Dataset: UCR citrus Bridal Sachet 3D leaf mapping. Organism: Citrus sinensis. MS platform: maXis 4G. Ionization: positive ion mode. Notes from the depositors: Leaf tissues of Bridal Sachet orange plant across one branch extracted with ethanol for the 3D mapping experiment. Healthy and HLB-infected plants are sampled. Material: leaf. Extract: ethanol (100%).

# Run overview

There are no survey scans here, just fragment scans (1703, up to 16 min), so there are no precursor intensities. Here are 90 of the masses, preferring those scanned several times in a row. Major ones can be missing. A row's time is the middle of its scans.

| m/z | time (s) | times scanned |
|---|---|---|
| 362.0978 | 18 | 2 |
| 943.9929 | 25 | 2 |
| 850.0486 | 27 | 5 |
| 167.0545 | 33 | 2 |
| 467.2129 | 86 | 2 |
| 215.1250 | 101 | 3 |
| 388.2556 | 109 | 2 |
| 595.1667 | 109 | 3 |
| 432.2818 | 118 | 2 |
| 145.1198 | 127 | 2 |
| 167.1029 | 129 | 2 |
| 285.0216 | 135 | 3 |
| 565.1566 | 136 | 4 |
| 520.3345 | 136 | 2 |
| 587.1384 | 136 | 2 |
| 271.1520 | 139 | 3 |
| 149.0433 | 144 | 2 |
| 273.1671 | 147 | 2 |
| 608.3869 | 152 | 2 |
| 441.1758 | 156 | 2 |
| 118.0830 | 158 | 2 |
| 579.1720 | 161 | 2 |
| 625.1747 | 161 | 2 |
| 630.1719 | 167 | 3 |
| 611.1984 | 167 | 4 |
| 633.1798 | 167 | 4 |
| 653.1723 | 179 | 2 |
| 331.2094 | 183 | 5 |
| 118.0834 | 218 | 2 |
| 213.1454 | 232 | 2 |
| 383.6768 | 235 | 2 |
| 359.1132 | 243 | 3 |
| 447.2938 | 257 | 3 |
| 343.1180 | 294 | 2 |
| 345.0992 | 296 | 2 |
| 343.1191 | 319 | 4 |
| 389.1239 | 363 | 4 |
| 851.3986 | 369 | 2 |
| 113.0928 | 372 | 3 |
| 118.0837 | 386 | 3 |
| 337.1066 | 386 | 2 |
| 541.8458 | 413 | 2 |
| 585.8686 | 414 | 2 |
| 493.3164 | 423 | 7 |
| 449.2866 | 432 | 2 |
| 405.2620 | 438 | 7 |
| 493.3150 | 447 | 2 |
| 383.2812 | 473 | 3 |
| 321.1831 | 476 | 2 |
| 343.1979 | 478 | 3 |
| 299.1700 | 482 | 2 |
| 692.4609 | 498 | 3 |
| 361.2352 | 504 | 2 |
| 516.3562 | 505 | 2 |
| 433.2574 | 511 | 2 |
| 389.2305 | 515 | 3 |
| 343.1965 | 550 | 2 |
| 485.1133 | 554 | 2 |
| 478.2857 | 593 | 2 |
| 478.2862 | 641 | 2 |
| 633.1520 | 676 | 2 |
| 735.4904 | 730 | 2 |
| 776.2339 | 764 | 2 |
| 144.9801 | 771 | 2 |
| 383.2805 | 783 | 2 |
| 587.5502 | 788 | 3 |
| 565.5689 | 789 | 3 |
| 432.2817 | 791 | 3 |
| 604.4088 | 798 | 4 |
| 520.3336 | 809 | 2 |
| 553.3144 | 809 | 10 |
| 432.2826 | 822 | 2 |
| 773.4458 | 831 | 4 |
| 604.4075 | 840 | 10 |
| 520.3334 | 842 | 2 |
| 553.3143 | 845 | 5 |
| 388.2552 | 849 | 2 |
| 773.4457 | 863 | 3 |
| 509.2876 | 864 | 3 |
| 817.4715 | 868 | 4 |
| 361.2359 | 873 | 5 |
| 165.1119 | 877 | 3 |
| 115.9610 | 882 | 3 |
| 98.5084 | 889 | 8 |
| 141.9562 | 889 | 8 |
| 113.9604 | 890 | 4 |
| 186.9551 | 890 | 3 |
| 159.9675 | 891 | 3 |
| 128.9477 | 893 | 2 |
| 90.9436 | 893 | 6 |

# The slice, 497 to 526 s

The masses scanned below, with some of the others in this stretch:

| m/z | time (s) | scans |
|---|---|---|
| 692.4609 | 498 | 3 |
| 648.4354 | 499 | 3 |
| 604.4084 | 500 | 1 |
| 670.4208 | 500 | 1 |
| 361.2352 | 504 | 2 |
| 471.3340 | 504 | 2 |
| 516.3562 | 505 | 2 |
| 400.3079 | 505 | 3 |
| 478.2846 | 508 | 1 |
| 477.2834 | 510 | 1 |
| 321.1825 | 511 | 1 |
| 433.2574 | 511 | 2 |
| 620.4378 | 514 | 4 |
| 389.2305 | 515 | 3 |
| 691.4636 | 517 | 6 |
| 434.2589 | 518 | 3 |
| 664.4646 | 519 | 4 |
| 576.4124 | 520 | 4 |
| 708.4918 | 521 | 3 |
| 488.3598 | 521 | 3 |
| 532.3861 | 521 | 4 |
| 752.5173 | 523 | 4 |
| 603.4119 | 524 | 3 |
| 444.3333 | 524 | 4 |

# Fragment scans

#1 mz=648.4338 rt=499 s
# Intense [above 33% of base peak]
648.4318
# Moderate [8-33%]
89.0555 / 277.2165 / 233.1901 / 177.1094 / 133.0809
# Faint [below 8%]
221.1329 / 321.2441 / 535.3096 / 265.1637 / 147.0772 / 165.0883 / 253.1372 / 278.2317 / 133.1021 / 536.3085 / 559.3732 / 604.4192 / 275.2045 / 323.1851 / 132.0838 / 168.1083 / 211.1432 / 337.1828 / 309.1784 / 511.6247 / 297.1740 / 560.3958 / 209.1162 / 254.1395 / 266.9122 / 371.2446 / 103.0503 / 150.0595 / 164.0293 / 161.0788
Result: Best ion formula, uncertain: C34H63O11+. The selected precursor is its M+1 isotope peak.

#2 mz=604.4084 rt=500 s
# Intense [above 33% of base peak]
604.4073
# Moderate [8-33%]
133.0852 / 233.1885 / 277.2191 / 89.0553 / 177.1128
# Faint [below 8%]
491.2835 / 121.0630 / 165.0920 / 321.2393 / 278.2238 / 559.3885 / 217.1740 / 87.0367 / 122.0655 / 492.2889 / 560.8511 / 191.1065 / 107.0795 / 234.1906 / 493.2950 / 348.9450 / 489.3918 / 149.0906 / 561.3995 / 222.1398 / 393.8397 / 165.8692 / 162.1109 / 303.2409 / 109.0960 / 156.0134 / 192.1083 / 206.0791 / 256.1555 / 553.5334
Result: Precursor loses HNCO to 561.3995, CH3NO to 559.3885. By mass alone: 149.0906 C5H13N2O3+.

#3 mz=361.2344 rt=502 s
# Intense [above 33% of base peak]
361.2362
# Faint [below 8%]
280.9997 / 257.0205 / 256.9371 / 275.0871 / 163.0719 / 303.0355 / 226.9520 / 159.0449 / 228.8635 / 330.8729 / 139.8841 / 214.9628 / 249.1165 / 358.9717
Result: Best ion formula, uncertain: C22H33O4+. This scan alone may not settle the call.

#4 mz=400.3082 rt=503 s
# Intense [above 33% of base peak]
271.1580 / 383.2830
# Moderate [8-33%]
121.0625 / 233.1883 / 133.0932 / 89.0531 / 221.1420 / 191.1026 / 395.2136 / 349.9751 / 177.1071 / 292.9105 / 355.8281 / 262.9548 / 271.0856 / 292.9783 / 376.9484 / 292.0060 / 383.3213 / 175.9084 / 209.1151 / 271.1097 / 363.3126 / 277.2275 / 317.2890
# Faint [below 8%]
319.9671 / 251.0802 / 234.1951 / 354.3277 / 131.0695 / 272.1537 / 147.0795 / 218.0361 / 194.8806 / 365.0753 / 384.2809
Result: Ion formula C22H42NO5+; adduct and structure open. This scan alone may not settle the call. Much of the strong signal is not assigned to this ion.

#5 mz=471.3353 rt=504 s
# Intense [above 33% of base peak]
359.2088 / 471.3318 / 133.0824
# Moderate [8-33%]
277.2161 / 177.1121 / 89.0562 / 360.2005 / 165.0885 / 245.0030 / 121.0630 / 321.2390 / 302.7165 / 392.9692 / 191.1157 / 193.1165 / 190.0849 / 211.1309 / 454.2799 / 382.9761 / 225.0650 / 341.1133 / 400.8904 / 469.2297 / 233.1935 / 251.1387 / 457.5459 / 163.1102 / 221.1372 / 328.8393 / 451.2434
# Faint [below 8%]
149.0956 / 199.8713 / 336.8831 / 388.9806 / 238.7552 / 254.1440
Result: Best ion formula, uncertain: C26H47O7+. This scan alone may not settle the call.

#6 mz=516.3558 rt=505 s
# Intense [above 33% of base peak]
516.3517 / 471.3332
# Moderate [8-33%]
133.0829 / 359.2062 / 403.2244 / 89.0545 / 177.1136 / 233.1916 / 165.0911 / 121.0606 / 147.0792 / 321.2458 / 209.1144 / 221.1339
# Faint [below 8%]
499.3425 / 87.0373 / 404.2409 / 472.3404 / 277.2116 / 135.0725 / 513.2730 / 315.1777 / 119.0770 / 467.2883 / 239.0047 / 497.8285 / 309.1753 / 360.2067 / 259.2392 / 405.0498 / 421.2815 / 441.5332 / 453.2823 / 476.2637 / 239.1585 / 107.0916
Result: Best ion formula, uncertain: C28H51O8+. The selected precursor is its M+1 isotope peak.

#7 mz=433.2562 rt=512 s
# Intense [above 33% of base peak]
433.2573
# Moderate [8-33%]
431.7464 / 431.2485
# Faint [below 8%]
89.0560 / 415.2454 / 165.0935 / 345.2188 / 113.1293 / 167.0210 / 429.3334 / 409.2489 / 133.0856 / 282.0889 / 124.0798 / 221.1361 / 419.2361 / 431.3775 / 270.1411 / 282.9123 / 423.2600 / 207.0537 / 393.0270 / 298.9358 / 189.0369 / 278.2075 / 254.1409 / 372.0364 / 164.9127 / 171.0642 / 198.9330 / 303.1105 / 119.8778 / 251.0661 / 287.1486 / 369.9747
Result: Ion formula C23H38NaO6+; adduct and structure open. Another ion of the same compound would help confirm this.

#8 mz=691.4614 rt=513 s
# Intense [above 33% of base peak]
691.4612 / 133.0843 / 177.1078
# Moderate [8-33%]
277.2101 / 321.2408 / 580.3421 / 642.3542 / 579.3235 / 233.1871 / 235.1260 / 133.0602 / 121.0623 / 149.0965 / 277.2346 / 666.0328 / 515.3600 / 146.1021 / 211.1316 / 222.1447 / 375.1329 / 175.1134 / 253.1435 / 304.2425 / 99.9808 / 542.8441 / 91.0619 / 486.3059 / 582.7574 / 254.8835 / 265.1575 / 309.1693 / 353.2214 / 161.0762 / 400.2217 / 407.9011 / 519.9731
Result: Best ion formula, uncertain: C36H67O12+. This scan alone may not settle the call. Much of the strong signal is not assigned to this ion.

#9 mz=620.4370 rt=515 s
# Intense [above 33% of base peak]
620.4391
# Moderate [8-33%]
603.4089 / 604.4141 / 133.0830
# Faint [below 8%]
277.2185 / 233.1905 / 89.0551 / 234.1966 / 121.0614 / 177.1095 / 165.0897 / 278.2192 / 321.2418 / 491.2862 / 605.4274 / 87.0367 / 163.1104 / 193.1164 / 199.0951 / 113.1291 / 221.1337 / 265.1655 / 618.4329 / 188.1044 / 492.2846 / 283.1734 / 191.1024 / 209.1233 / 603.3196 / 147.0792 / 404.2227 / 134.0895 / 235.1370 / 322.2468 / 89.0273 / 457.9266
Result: [M+NH4]+ of C32H58O10; best candidate, uncertain: Igepal CA, CC(C)(C)CC(C)(C)c1ccc(OCCOCCOCCOCCOCCOCCOCCOCCOCCO)cc1.
Possible structures for C32H58O10 [M+NH4]+ (probability):
  Igepal CA, CC(C)(C)CC(C)(C)c1ccc(OCCOCCOCCOCCOCCOCCOCCOCCOCCO)cc1: 0.57
  CCCCCCCCc1ccc(OCCOCCOCCOCCOCCOCCOCCOCCOCCO)cc1: 0.13
  something else: 0.30
Fragment ions:
  603.4089 C32H59O10+ (loss of NH3)
  491.2862 C24H43O10+
  321.2418 C20H33O3+
  199.0951 C10H15O4+
  165.0897 C10H13O2+
  163.1104 C11H15O+

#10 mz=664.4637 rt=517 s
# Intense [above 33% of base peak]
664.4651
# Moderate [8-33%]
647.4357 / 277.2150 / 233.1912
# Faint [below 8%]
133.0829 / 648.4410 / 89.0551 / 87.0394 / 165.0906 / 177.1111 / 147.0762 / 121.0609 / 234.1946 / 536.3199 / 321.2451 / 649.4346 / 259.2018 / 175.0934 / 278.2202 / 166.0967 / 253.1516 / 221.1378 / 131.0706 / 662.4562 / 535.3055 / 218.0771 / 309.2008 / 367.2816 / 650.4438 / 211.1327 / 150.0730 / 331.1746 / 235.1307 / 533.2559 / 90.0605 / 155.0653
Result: [M+NH4]+ of C34H62O11; best candidate, uncertain: Oxtoxynol-10, CC(C)(C)CC(C)(C)c1ccc(OCCOCCOCCOCCOCCOCCOCCOCCOCCOCCO)cc1.
Possible structures for C34H62O11 [M+NH4]+ (probability):
  Oxtoxynol-10, CC(C)(C)CC(C)(C)c1ccc(OCCOCCOCCOCCOCCOCCOCCOCCOCCOCCO)cc1: 0.59
  CCCCCCCCc1ccc(OCCOCCOCCOCCOCCOCCOCCOCCOCCOCCO)cc1: 0.10
  CCCCCC(C)(C)c1ccc(OCCOCCOCCOCCOCCOCCOCCOCCOCCOCCO)cc1: 0.04
  something else: 0.27
Fragment ions:
  664.4651 precursor
  647.4357 C34H63O11+ (loss of NH3)
  535.3055 C26H47O11+
  367.2816 C22H39O4+
  331.1746 C16H27O7+
  277.2150 C18H29O2+
  235.1307 C14H19O3+
  221.1378 C10H21O5+
  211.1327 C12H19O3+
  165.0906 C10H13O2+
  131.0706 C6H11O3+

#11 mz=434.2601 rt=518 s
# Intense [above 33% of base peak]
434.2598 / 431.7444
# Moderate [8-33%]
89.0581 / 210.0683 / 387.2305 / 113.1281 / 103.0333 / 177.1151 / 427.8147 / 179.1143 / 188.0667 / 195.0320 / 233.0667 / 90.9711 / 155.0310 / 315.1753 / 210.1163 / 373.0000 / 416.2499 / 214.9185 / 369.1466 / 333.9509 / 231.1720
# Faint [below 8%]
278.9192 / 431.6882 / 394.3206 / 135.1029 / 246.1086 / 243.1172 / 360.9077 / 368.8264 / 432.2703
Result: Precursor loses H2O to 416.2499. By mass alone: 89.0581 C4H9O2+. Commonly read as 89.0581 (polyethylene glycol unit), though other structures fit.

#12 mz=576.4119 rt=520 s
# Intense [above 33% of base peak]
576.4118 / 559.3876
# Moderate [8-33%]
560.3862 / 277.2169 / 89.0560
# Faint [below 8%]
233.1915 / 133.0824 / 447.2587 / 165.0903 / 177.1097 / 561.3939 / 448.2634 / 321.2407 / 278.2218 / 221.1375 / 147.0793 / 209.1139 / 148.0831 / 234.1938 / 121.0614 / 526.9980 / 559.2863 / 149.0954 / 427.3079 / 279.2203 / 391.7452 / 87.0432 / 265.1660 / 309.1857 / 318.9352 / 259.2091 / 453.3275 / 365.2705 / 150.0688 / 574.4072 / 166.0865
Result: Best ion formula, uncertain: C30H58NO9+. This scan alone may not settle the call.

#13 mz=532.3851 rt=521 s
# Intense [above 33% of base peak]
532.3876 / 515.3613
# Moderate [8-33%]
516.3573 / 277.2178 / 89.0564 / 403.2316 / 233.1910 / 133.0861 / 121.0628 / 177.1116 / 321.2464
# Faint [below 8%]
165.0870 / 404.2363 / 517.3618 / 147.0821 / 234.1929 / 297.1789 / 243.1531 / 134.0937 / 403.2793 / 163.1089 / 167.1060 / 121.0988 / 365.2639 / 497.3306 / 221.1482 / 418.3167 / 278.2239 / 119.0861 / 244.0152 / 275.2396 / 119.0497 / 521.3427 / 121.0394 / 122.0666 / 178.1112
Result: Ion formula C28H54NO8+; adduct and structure open.

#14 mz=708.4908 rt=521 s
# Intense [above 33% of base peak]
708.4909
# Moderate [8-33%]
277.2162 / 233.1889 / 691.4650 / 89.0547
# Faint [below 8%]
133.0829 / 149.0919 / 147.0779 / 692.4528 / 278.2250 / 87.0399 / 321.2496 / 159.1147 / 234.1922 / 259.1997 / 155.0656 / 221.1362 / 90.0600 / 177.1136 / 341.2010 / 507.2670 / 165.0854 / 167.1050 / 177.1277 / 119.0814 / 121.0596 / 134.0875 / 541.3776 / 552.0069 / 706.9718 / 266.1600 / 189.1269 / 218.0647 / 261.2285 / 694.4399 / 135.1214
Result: Ion formula C36H70NO12+; adduct and structure open. This scan alone may not settle the call.
Fragment ions:
  708.4909 precursor
  692.4528 C35H66NO12+ (loss of CH4)
  691.4650 C36H67O12+ (loss of NH3)
  277.2162 C18H29O2+
  266.1600 C11H24NO6+
  221.1362 C10H21O5+
  218.0647 C8H12NO6+
  189.1269 C13H17O+
  177.1277 C12H17O+
  167.1050 C10H15O2+
  159.1147 C12H15+

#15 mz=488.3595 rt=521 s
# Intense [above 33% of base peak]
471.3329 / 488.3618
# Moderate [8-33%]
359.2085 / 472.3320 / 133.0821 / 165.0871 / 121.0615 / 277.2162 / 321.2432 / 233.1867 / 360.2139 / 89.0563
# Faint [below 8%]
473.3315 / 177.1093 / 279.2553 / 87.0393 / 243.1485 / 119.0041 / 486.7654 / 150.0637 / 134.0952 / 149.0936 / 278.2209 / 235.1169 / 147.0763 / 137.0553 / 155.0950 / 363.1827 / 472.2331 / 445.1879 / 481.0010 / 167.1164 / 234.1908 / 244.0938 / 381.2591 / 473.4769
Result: Candidate ion formulas, none certain: C30H47N3NaO+, score 0.12. Precursor loses NH3 to 471.3329.

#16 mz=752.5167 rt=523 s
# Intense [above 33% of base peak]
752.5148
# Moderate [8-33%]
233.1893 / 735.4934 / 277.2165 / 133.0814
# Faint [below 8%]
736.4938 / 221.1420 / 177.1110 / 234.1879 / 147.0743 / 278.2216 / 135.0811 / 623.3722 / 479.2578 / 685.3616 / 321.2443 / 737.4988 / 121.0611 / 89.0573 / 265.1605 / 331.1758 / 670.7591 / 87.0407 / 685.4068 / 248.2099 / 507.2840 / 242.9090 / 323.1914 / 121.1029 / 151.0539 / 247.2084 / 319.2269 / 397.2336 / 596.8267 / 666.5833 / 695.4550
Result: Best ion formula, uncertain: C38H74NO13+.
Possible structures for C38H70O13 [M+NH4]+ (probability):
  CCCCCCCCc1ccc(OCCOCCOCCOCCOCCOCCOCCOCCOCCOCCOCCOCCO)cc1: 0.15
  CC(C)(C)CC(C)(C)c1ccc(OCCOCCOCCOCCOCCOCCOCCOCCOCCOCCOCCOCCO)cc1: 0.05
  something else: 0.80
Fragment ions:
  752.5148 precursor
  735.4934 C38H71O13+ (loss of NH3)
  695.4550 C35H67O13+ (loss of C3H7N)
  397.2336 C25H33O4+
  331.1758 C16H27O7+
  319.2269 C20H31O3+
  277.2165 C18H29O2+
  151.0539 C12H7+
  135.0811 C9H11O+

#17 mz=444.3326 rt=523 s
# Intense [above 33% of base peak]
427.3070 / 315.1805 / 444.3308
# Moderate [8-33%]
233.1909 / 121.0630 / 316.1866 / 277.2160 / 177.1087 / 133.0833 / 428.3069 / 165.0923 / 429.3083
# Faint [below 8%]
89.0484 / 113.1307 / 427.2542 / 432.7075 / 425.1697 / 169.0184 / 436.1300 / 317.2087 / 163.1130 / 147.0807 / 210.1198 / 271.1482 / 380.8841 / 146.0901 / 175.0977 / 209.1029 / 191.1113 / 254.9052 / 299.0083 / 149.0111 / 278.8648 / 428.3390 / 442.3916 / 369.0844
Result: Best ion formula, uncertain: C24H46NO6+.
Fragment ions:
  444.3308 precursor
  427.3070 C24H43O6+ (loss of NH3)
  315.1805 C16H27O6+
  147.0807 C10H11O+
  113.1307 C8H17+

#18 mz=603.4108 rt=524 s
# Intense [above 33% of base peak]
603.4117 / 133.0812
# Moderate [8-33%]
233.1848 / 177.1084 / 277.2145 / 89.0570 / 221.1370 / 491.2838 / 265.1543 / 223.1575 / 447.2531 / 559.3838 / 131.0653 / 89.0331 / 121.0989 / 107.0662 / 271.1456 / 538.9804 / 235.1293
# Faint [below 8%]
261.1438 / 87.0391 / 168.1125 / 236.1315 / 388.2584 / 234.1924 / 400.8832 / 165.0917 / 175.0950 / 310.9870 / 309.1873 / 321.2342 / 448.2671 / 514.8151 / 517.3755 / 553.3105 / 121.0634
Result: Best ion formula, uncertain: C32H59O10+. This scan alone may not settle the call.

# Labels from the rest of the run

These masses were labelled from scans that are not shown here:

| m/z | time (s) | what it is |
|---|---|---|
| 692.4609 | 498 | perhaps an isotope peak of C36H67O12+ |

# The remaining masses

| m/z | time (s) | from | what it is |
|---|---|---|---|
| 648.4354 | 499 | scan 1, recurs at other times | perhaps an isotope peak of C34H63O11+ (perhaps background, or a peak's tail) |
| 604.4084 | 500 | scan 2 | unknown |
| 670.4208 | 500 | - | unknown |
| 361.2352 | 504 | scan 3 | tentatively C22H33O4+ |
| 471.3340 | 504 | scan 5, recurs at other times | tentatively C26H47O7+ (perhaps background, or a peak's tail) |
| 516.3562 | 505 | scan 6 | perhaps an isotope peak of C28H51O8+ |
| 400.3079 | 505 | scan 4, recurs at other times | probably C22H42NO5+ (the spectrum may be mixed) (perhaps background, or a peak's tail) |
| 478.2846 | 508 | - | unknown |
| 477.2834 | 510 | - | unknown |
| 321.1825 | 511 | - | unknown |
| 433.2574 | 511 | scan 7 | probably C23H38NaO6+ |
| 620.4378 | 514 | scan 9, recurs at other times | tentatively Igepal CA, C32H58O10 [M+NH4]+, usually a lab contaminant (perhaps background, or a peak's tail) |
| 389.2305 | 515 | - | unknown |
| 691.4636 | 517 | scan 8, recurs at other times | tentatively C36H67O12+ (the spectrum may be mixed) (perhaps background, or a peak's tail) |
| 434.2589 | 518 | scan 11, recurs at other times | unknown (perhaps background, or a peak's tail) |
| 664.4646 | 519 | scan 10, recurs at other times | tentatively Oxtoxynol-10, C34H62O11 [M+NH4]+, usually a lab contaminant (perhaps background, or a peak's tail) |
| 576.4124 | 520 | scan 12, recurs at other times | tentatively C30H58NO9+ (perhaps background, or a peak's tail) |
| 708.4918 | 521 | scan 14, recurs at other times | probably C36H70NO12+ (perhaps background, or a peak's tail) |
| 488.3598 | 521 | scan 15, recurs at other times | unknown (perhaps background, or a peak's tail) |
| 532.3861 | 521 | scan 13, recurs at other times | probably C28H54NO8+ (perhaps background, or a peak's tail) |
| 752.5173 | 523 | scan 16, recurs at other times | tentatively C38H74NO13+ (perhaps background, or a peak's tail) |
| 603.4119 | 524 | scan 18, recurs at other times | tentatively C32H59O10+ (perhaps background, or a peak's tail) |
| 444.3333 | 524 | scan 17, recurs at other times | tentatively C24H46NO6+ (perhaps background, or a peak's tail) |